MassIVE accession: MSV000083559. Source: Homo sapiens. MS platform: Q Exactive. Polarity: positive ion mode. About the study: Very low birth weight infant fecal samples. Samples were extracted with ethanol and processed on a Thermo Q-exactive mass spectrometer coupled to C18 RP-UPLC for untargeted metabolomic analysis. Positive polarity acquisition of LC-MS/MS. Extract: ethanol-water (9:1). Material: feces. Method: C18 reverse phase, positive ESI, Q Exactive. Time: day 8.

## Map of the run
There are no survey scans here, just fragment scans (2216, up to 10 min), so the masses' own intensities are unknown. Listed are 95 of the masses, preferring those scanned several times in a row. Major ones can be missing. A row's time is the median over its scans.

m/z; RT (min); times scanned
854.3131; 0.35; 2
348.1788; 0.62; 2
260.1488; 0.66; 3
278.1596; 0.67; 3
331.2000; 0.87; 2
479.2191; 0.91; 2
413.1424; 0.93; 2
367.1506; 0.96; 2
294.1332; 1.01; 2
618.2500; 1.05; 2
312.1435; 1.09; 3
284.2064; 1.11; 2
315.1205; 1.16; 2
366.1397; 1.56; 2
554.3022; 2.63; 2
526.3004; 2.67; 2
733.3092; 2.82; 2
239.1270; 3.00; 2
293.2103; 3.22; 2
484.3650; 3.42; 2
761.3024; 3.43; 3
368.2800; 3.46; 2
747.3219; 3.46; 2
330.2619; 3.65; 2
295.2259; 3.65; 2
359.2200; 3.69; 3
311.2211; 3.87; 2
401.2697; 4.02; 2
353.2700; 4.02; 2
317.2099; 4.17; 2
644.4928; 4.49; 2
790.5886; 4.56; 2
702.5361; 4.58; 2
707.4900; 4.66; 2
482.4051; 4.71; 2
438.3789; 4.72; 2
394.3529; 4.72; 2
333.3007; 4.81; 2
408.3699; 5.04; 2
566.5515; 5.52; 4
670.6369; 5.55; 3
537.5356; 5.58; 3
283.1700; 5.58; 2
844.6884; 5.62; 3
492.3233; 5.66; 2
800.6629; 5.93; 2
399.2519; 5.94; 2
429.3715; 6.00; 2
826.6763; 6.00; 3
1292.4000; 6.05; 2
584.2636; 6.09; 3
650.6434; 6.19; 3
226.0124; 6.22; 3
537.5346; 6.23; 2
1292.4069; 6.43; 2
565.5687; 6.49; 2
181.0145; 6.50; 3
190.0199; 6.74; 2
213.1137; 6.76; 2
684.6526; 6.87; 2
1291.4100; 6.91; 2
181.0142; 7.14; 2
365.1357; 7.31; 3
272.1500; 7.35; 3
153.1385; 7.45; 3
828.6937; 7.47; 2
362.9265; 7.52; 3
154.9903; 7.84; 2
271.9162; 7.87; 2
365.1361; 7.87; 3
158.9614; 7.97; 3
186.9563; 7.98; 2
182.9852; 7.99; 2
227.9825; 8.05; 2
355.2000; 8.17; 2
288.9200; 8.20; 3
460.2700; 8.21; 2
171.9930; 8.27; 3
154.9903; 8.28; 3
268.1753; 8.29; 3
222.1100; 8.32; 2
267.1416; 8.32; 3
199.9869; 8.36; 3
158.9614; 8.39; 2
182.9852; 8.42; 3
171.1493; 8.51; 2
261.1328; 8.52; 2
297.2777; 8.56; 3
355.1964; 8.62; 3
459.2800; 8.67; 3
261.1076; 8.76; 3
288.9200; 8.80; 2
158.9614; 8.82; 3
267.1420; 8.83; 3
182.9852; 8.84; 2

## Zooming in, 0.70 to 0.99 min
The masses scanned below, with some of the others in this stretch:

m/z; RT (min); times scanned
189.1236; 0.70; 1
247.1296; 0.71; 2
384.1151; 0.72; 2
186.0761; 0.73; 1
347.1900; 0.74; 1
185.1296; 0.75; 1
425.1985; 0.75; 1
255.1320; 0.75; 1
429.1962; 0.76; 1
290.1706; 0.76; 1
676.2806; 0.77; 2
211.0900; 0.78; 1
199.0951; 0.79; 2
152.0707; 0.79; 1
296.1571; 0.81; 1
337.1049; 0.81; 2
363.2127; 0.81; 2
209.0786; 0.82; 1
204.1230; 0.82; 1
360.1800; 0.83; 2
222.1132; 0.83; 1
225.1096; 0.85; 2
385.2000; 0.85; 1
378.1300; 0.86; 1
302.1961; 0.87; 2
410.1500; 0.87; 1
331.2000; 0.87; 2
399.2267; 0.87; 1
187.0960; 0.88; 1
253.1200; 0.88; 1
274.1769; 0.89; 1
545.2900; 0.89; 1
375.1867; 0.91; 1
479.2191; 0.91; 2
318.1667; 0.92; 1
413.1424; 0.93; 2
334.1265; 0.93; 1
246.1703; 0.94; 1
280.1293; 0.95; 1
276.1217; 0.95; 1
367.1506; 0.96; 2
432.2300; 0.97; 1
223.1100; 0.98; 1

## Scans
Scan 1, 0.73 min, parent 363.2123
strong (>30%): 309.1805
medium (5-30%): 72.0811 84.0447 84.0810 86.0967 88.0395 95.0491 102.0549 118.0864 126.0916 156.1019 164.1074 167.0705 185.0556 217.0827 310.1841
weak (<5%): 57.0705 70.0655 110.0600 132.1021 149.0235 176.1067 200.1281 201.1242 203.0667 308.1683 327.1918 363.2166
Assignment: Losses from the precursor: 3 H2O to 309.1805. Candidate ion formulas, none certain: C16H31N2O7+ 0.87. The first would be C16H30N2O7 as [M+H]+. If C16H31N2O7+: peaks explained: 327.1918 C16H27N2O5+, 309.1805 C16H25N2O4+, 217.0827 C8H13N2O5+, 203.0667 C7H11N2O5+, 185.0556 C7H9N2O4+, 176.1067 C11H14NO+, 167.0705 C9H11O3+, 164.1074 C10H14NO+, 156.1019 C8H14NO2+, 149.0235 C8H5O3+, 132.1021 C6H14NO2+, 126.0916 C7H12NO+, 118.0864 C5H12NO2+, 110.0600 C6H8NO+, 102.0549 C4H8NO2+, 95.0491 C6H7O+, 88.0395 C3H6NO2+, 86.0967 C5H12N+, 84.0810 C5H10N+, 84.0447 C4H6NO+, 72.0811 C4H10N+, 70.0655 C4H8N+. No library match.

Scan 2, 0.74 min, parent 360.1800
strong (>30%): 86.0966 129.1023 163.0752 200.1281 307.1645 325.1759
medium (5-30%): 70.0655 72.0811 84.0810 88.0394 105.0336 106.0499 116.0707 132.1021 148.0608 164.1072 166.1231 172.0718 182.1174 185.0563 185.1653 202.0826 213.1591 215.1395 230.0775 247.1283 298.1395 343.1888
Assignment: Ion formula probably C20H26NO5+. This scan alone may not settle the call.
Peak formulas, by exact mass: 105.0336: C7H5O+; 163.0752: C10H11O2+; 164.1072: C10H14NO+; 166.1231: C10H16NO+; 182.1174: C10H16NO2+; 200.1281: C10H18NO3+

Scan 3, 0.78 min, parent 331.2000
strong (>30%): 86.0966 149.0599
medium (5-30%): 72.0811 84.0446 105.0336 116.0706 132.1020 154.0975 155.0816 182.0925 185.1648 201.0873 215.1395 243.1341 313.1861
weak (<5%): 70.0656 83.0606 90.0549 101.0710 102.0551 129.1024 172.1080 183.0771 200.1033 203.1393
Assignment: Small ions: 116.0706 C5H10NO2+, 86.0966 C5H12N+, 84.0446 C4H6NO+, 72.0811 C4H10N+. Often a marker: 86.0966 (leucine or isoleucine immonium); isomers are possible. No formula scored well. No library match.

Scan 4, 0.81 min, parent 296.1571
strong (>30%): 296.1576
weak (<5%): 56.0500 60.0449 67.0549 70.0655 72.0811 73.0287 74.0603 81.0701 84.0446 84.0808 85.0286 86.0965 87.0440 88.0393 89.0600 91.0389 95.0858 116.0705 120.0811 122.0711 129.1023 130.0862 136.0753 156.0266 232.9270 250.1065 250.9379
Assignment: C12H23N3NaO4+; most likely C12H23N3O4 as [M+Na]+. No structure assigned. Another ion of the same compound would help confirm this.
Peak formulas, by exact mass: 56.0500: C3H6N+; 60.0449: C2H6NO+; 67.0549: C5H7+; 70.0655: C4H8N+; 72.0811: C4H10N+; 73.0287: C3H5O2+; 74.0603: C3H8NO+; 81.0701: C6H9+; 84.0446: C4H6NO+; 84.0808: C5H10N+; 85.0286: C4H5O2+; 86.0965: C5H12N+; 87.0440: C4H7O2+; 88.0393: C3H6NO2+; 89.0600: C4H9O2+; 91.0389: C3H7O3+; 95.0858: C7H11+; 116.0705: C5H10NO2+; 120.0811: C8H10N+; 122.0711: C6H8N3+; 129.1023: C6H13N2O+; 130.0862: C6H12NO2+; 136.0753: C8H10NO+; 156.0266: C4H7NNaO4+; 250.1065: C11H17NNaO4+ (CH6N2 lost); 296.1576: C12H23N3NaO4+ precursor

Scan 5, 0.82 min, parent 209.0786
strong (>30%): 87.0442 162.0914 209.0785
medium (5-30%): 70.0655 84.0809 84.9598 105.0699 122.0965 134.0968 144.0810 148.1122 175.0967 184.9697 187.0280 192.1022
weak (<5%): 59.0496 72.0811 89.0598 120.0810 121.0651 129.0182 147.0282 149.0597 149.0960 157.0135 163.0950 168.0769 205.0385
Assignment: Small ions: 144.0810 C10H10N+, 89.0598 C4H9O2+, 87.0442 C4H7O2+, 70.0655 C4H8N+. No formula scored well. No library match.

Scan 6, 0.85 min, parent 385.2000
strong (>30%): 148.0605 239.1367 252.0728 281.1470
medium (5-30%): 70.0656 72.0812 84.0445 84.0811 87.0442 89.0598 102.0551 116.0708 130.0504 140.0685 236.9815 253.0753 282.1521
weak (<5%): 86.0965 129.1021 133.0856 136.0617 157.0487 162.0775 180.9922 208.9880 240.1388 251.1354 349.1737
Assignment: Small ions: 130.0504 C5H8NO3+, 116.0708 C5H10NO2+, 102.0551 C4H8NO2+, 89.0598 C4H9O2+, 87.0442 C4H7O2+, 84.0811 C5H10N+, 84.0445 C4H6NO+, 72.0812 C4H10N+, 70.0656 C4H8N+. Often a marker: 84.0445 (glutamate or glutamine fragment); isomers are possible. No formula scored well. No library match.

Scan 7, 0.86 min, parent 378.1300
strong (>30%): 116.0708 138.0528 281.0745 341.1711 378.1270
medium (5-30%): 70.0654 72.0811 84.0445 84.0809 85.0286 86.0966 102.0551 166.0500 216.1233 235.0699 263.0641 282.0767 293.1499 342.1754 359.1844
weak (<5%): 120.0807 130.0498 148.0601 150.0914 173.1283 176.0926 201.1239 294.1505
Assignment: C15H21N3NaO7+; most likely C15H21N3O7 as [M+Na]+. No structure assigned.
Peak formulas, by exact mass: 70.0654: C4H8N+; 72.0811: C4H10N+; 84.0445: C4H6NO+; 84.0809: C5H10N+; 85.0286: C4H5O2+; 86.0966: C5H12N+; 102.0551: C4H8NO2+; 116.0708: C5H10NO2+; 120.0807: C8H10N+; 130.0498: C5H8NO3+; 138.0528: C5H9NNaO2+; 148.0601: C5H10NO4+; 150.0914: C9H12NO+; 166.0500: C8H8NO3+; 173.1283: C8H17N2O2+; 176.0926: C7H14NO4+; 216.1233: C10H18NO4+; 263.0641: C10H12N2NaO5+; 281.0745: C10H14N2NaO6+ (C5H7NO lost); 378.1270: C15H21N3NaO7+ precursor
Chance of each structure for C15H21N3O7 [M+Na]+: O=C(O)CCC(NC(=O)C1CCC(=O)N1)C(=O)N1CCCC1C(=O)O (in silico) (0.19); none of these (0.81)

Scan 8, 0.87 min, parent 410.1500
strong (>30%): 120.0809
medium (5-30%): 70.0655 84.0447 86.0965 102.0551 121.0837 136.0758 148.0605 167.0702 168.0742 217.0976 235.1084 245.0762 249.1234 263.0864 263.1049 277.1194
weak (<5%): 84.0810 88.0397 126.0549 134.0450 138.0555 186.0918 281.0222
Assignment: Small ions: 120.0809 C8H10N+, 102.0551 C4H8NO2+, 86.0965 C5H12N+, 84.0447 C4H6NO+, 70.0655 C4H8N+. Often a marker: 120.0809 (phenylalanine immonium); isomers are possible. No formula scored well. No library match.

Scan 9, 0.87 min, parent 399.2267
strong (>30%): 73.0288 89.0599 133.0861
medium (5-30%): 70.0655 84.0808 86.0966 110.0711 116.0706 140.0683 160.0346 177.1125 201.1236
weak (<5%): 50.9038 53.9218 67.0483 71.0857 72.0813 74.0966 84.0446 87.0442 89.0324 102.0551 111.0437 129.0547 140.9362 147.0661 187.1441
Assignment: Small ions: 116.0706 C5H10NO2+, 89.0599 C4H9O2+, 86.0966 C5H12N+, 84.0808 C5H10N+, 73.0288 C3H5O2+, 70.0655 C4H8N+. Often a marker: 89.0599 (polyethylene glycol unit), 86.0966 (leucine or isoleucine immonium), 70.0655 (proline immonium); isomers are possible. No formula scored well. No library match.

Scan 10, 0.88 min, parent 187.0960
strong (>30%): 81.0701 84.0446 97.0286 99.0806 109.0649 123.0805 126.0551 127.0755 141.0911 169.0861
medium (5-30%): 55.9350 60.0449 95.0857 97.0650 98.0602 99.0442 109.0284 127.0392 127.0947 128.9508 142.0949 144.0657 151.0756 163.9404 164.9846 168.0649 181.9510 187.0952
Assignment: C9H15O4+; most likely C9H14O4 as [M+H]+. No structure assigned. This scan alone may not settle the call.
Peak formulas, by exact mass: 81.0701: C6H9+; 95.0857: C7H11+ (C2H4O4 lost); 97.0286: C5H5O2+ (C4H10O2 lost); 97.0650: C6H9O+ (C3H6O3 lost); 99.0442: C5H7O2+ (C4H8O2 lost); 99.0806: C6H11O+ (C3H4O3 lost); 109.0284: C6H5O2+; 109.0649: C7H9O+ (C2H6O3 lost); 123.0805: C8H11O+ (CH2O2 + H2O lost); 127.0392: C6H7O3+ (C3H8O lost); 127.0755: C7H11O2+ (C2H4O2 lost); 141.0911: C8H13O2+ (CH2O2 lost); 151.0756: C9H11O2+ (2 H2O lost); 169.0861: C9H13O3+ (H2O lost); 187.0952: C9H15O4+ precursor

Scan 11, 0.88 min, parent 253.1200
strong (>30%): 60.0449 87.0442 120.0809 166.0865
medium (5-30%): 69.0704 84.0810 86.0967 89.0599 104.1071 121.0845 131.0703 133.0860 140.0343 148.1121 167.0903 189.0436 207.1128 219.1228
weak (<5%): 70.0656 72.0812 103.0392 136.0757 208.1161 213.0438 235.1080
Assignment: C12H16N2O4, [M+H]+: Ser-phe or an isomer (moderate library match). C(=O)(NC(Cc1ccccc1)C(=O)O)C(N)CO.
Peak formulas, by exact mass: 60.0449: C2H6NO+; 69.0704: C5H9+; 70.0656: C4H8N+; 72.0812: C4H10N+; 84.0810: C5H10N+; 86.0967: C5H12N+; 120.0809: C8H10N+; 136.0757: C8H10NO+; 166.0865: C9H12NO2+ (C3H5NO2 lost); 207.1128: C11H15N2O2+ (CH2O2 lost); 235.1080: C12H15N2O3+ (H2O lost)

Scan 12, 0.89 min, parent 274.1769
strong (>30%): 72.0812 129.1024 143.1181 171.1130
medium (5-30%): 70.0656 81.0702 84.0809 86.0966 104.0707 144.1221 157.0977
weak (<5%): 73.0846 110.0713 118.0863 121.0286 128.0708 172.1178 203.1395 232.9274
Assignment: Appears at about the same time as scan 4, and the two masses fit one molecule, C12H23N3O4, as [M+Na]+ there and [M+H]+ here. The ion is then C12H24N3O4+.
Peak formulas, by exact mass: 70.0656: C4H8N+; 72.0812: C4H10N+; 81.0702: C6H9+; 84.0809: C5H10N+; 86.0966: C5H12N+; 104.0707: C4H10NO2+; 110.0713: C5H8N3+; 121.0286: C7H5O2+; 128.0708: C6H10NO2+; 129.1024: C6H13N2O+; 143.1181: C7H15N2O+; 157.0977: C7H13N2O2+; 171.1130: C8H15N2O2+; 203.1395: C9H19N2O3+ (C3H5NO lost)

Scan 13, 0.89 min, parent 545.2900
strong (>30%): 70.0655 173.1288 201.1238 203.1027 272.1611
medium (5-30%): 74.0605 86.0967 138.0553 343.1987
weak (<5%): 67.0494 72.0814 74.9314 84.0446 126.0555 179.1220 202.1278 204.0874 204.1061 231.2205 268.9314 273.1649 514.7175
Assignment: C23H41N6O9+; most likely C23H40N6O9 as [M+H]+. No structure assigned.
Peak formulas, by exact mass: 70.0655: C4H8N+; 74.0605: C3H8NO+; 86.0967: C5H12N+; 138.0553: C7H8NO2+; 173.1288: C8H17N2O2+; 201.1238: C9H17N2O3+; 272.1611: C12H22N3O4+
Chance of each structure for C23H40N6O9 [M+H]+: CC(NC(=O)C(NC(=O)C(N)C(C)O)C(C)C)C(=O)NC(C)C(=O)N1CCCC1C(=O)NC(CO)C(=O)O (0.46); none of these (0.54)

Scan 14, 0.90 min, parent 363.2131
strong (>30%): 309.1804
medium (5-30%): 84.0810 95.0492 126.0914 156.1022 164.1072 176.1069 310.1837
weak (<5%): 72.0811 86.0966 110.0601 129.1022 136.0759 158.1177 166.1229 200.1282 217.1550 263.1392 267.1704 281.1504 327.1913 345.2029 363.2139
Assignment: Losses from the precursor: 3 H2O to 309.1804. Candidate ion formulas, none certain: C16H31N2O7+ 0.83. The first would be C16H30N2O7 as [M+H]+. If C16H31N2O7+: assigned product ions: 327.1913 C16H27N2O5+, 309.1804 C16H25N2O4+, 200.1282 C10H18NO3+, 176.1069 C11H14NO+, 164.1072 C10H14NO+, 156.1022 C8H14NO2+, 126.0914 C7H12NO+, 95.0492 C6H7O+, 86.0966 C5H12N+, 84.0810 C5H10N+, 72.0811 C4H10N+. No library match.

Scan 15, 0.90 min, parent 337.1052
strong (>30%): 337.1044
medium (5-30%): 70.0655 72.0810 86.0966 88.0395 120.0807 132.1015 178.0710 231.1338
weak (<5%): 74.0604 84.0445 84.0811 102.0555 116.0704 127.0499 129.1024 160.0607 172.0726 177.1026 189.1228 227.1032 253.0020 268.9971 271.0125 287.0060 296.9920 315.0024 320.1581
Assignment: Small ions: 127.0499 C5H7N2O2+, 120.0807 C8H10N+, 116.0704 C5H10NO2+, 102.0555 C4H8NO2+, 88.0395 C3H6NO2+, 86.0966 C5H12N+, 84.0811 C5H10N+, 84.0445 C4H6NO+, 74.0604 C3H8NO+, 72.0810 C4H10N+, 70.0655 C4H8N+. Often a marker: 120.0807 (phenylalanine immonium), 86.0966 (leucine or isoleucine immonium), 84.0811 (lysine or pipecolate immonium); isomers are possible. No formula scored well. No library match.

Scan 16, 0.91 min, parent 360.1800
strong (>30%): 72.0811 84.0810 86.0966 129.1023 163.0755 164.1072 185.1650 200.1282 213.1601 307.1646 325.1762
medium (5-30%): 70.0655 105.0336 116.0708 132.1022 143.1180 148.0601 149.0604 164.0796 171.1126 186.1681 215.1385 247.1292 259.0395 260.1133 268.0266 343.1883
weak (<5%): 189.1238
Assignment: Ion formula probably C20H26NO5+. This scan alone may not settle the call.
Peak formulas, by exact mass: 70.0655: C4H8N+; 72.0811: C4H10N+; 84.0810: C5H10N+; 86.0966: C5H12N+; 105.0336: C7H5O+; 116.0708: C5H10NO2+; 132.1022: C6H14NO2+; 148.0601: C5H10NO4+; 149.0604: C9H9O2+; 163.0755: C10H11O2+; 164.1072: C10H14NO+; 200.1282: C10H18NO3+

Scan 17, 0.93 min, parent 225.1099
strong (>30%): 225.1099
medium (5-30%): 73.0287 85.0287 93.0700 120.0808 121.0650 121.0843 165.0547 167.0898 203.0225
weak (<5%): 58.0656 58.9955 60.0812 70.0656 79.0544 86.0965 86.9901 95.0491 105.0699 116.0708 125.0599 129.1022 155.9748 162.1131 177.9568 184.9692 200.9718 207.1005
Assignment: Losses from the precursor: H2O to 207.1005. Small ions: 162.1131 C7H16NO3+, 120.0808 C8H10N+, 116.0708 C5H10NO2+, 86.0965 C5H12N+, 85.0287 C4H5O2+, 73.0287 C3H5O2+, 70.0656 C4H8N+, 60.0812 C3H10N+, 58.0656 C3H8N+. Often a marker: 120.0808 (phenylalanine immonium), 86.0965 (leucine or isoleucine immonium), 85.0287 (the acylcarnitine marker); isomers are possible. No formula scored well. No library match.

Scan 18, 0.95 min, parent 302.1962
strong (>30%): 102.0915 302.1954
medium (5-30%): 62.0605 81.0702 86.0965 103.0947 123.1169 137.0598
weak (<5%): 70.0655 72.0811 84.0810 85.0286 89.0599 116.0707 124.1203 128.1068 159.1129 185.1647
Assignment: Tentatively CC1(C)CC(OC(=O)CCC(=O)O)CC(C)(C)N1CCO (C15H27NO5, [M+H]+).
Peak formulas, by exact mass: 62.0605: C2H8NO+; 70.0655: C4H8N+; 81.0702: C6H9+; 86.0965: C5H12N+; 102.0915: C5H12NO+; 116.0707: C5H10NO2+; 123.1169: C9H15+; 128.1068: C7H14NO+; 137.0598: C8H9O2+; 302.1954: C15H28NO5+ precursor
Chance of each structure for C15H27NO5 [M+H]+: CC1(C)CC(OC(=O)CCC(=O)O)CC(C)(C)N1CCO (0.63); CC1(C)CC(O)CC(C)(C)N1CCOC(=O)CCC(=O)O (0.05); CCON1C(C)(C)CC(OC(=O)CCC(=O)O)CC1(C)C (0.04); CC(O)N1C(C)(C)CC(OC(=O)CCC(=O)O)CC1(C)C (0.03); none of these (0.25)

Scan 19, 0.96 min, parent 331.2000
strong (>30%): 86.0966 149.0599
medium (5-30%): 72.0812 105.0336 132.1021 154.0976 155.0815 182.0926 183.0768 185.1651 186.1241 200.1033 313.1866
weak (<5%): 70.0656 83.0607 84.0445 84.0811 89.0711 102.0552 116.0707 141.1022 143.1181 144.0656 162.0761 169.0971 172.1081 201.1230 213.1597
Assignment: Candidate ion formulas, none certain: C19H27N2O3+ 0.53. The first would be C19H26N2O3 as [M+H]+. If C19H27N2O3+: assigned product ions: 213.1597 C11H21N2O2+, 185.1651 C10H21N2O+, 183.0768 C8H11N2O3+, 155.0815 C7H11N2O2+, 149.0599 C9H9O2+, 132.1021 C6H14NO2+, 116.0707 C5H10NO2+, 105.0336 C7H5O+, 89.0711 C3H9N2O+, 86.0966 C5H12N+, 84.0445 C4H6NO+, 83.0607 C4H7N2+, 72.0812 C4H10N+. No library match.

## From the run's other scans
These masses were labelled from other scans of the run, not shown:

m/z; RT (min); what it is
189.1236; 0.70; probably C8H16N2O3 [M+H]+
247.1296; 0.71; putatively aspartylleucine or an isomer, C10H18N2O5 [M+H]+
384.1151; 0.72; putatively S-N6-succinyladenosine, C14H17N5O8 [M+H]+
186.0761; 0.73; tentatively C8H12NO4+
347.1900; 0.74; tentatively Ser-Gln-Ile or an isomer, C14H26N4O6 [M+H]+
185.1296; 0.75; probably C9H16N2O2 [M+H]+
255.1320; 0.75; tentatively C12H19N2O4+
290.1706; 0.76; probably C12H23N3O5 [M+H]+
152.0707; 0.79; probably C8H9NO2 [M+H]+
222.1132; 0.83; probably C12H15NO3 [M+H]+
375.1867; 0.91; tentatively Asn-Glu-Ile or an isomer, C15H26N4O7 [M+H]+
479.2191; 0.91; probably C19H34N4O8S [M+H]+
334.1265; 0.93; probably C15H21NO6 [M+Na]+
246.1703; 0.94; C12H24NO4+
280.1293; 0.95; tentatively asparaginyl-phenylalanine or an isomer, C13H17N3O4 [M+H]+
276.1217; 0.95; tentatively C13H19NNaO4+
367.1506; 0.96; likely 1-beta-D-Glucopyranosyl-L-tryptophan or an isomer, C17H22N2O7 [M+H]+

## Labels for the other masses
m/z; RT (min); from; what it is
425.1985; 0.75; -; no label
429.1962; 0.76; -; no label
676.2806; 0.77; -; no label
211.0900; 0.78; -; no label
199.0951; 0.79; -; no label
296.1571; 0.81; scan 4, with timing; probably [M+Na]+ of the molecule that gives 274.1769 (C12H23N3O4)
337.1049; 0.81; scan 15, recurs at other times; no label (perhaps background, or a peak's tail)
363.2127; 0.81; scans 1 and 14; no label
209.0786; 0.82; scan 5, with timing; probably [M+Na]+ of the molecule that gives 187.0960 (C9H14O4)
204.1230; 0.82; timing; probably [M+NH4]+ of the molecule that gives 187.0960 (C9H14O4)
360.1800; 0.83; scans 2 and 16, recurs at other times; tentatively C20H26NO5+ (perhaps background, or a peak's tail)
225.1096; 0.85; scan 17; no label
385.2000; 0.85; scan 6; no label
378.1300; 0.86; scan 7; probably C15H21N3O7 [M+Na]+
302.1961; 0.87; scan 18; tentatively CC1(C)CC(OC(=O)CCC(=O)O)CC(C)(C)N1CCO, C15H27NO5 [M+H]+, usually a lab contaminant
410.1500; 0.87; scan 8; no label
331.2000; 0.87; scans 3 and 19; no label
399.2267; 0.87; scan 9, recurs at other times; no label (perhaps background, or a peak's tail)
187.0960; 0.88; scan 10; probably C9H14O4 [M+H]+
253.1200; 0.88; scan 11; tentatively Ser-phe or an isomer, C12H16N2O4 [M+H]+
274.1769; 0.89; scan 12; probably C12H23N3O4 [M+H]+
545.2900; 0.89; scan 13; probably C23H40N6O9 [M+H]+
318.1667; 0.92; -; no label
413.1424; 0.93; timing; probably [M+K]+ of the molecule that gives 375.1867 (tentatively Asn-Glu-Ile or an isomer)
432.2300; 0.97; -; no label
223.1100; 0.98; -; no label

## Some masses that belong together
- At 0.88 min, 3 masses probably come from one molecule, C9H14O4: 187.0960 [M+H]+, 209.0786 [M+Na]+ and 204.1230 [M+NH4]+.
- At 0.89 min, 2 masses probably come from one molecule, C12H23N3O4: 274.1769 [M+H]+ and 296.1571 [M+Na]+.
- At 0.91 min, 2 masses probably come from one molecule, tentatively Asn-Glu-Ile or an isomer (C15H26N4O7): 375.1867 [M+H]+ and 413.1424 [M+K]+.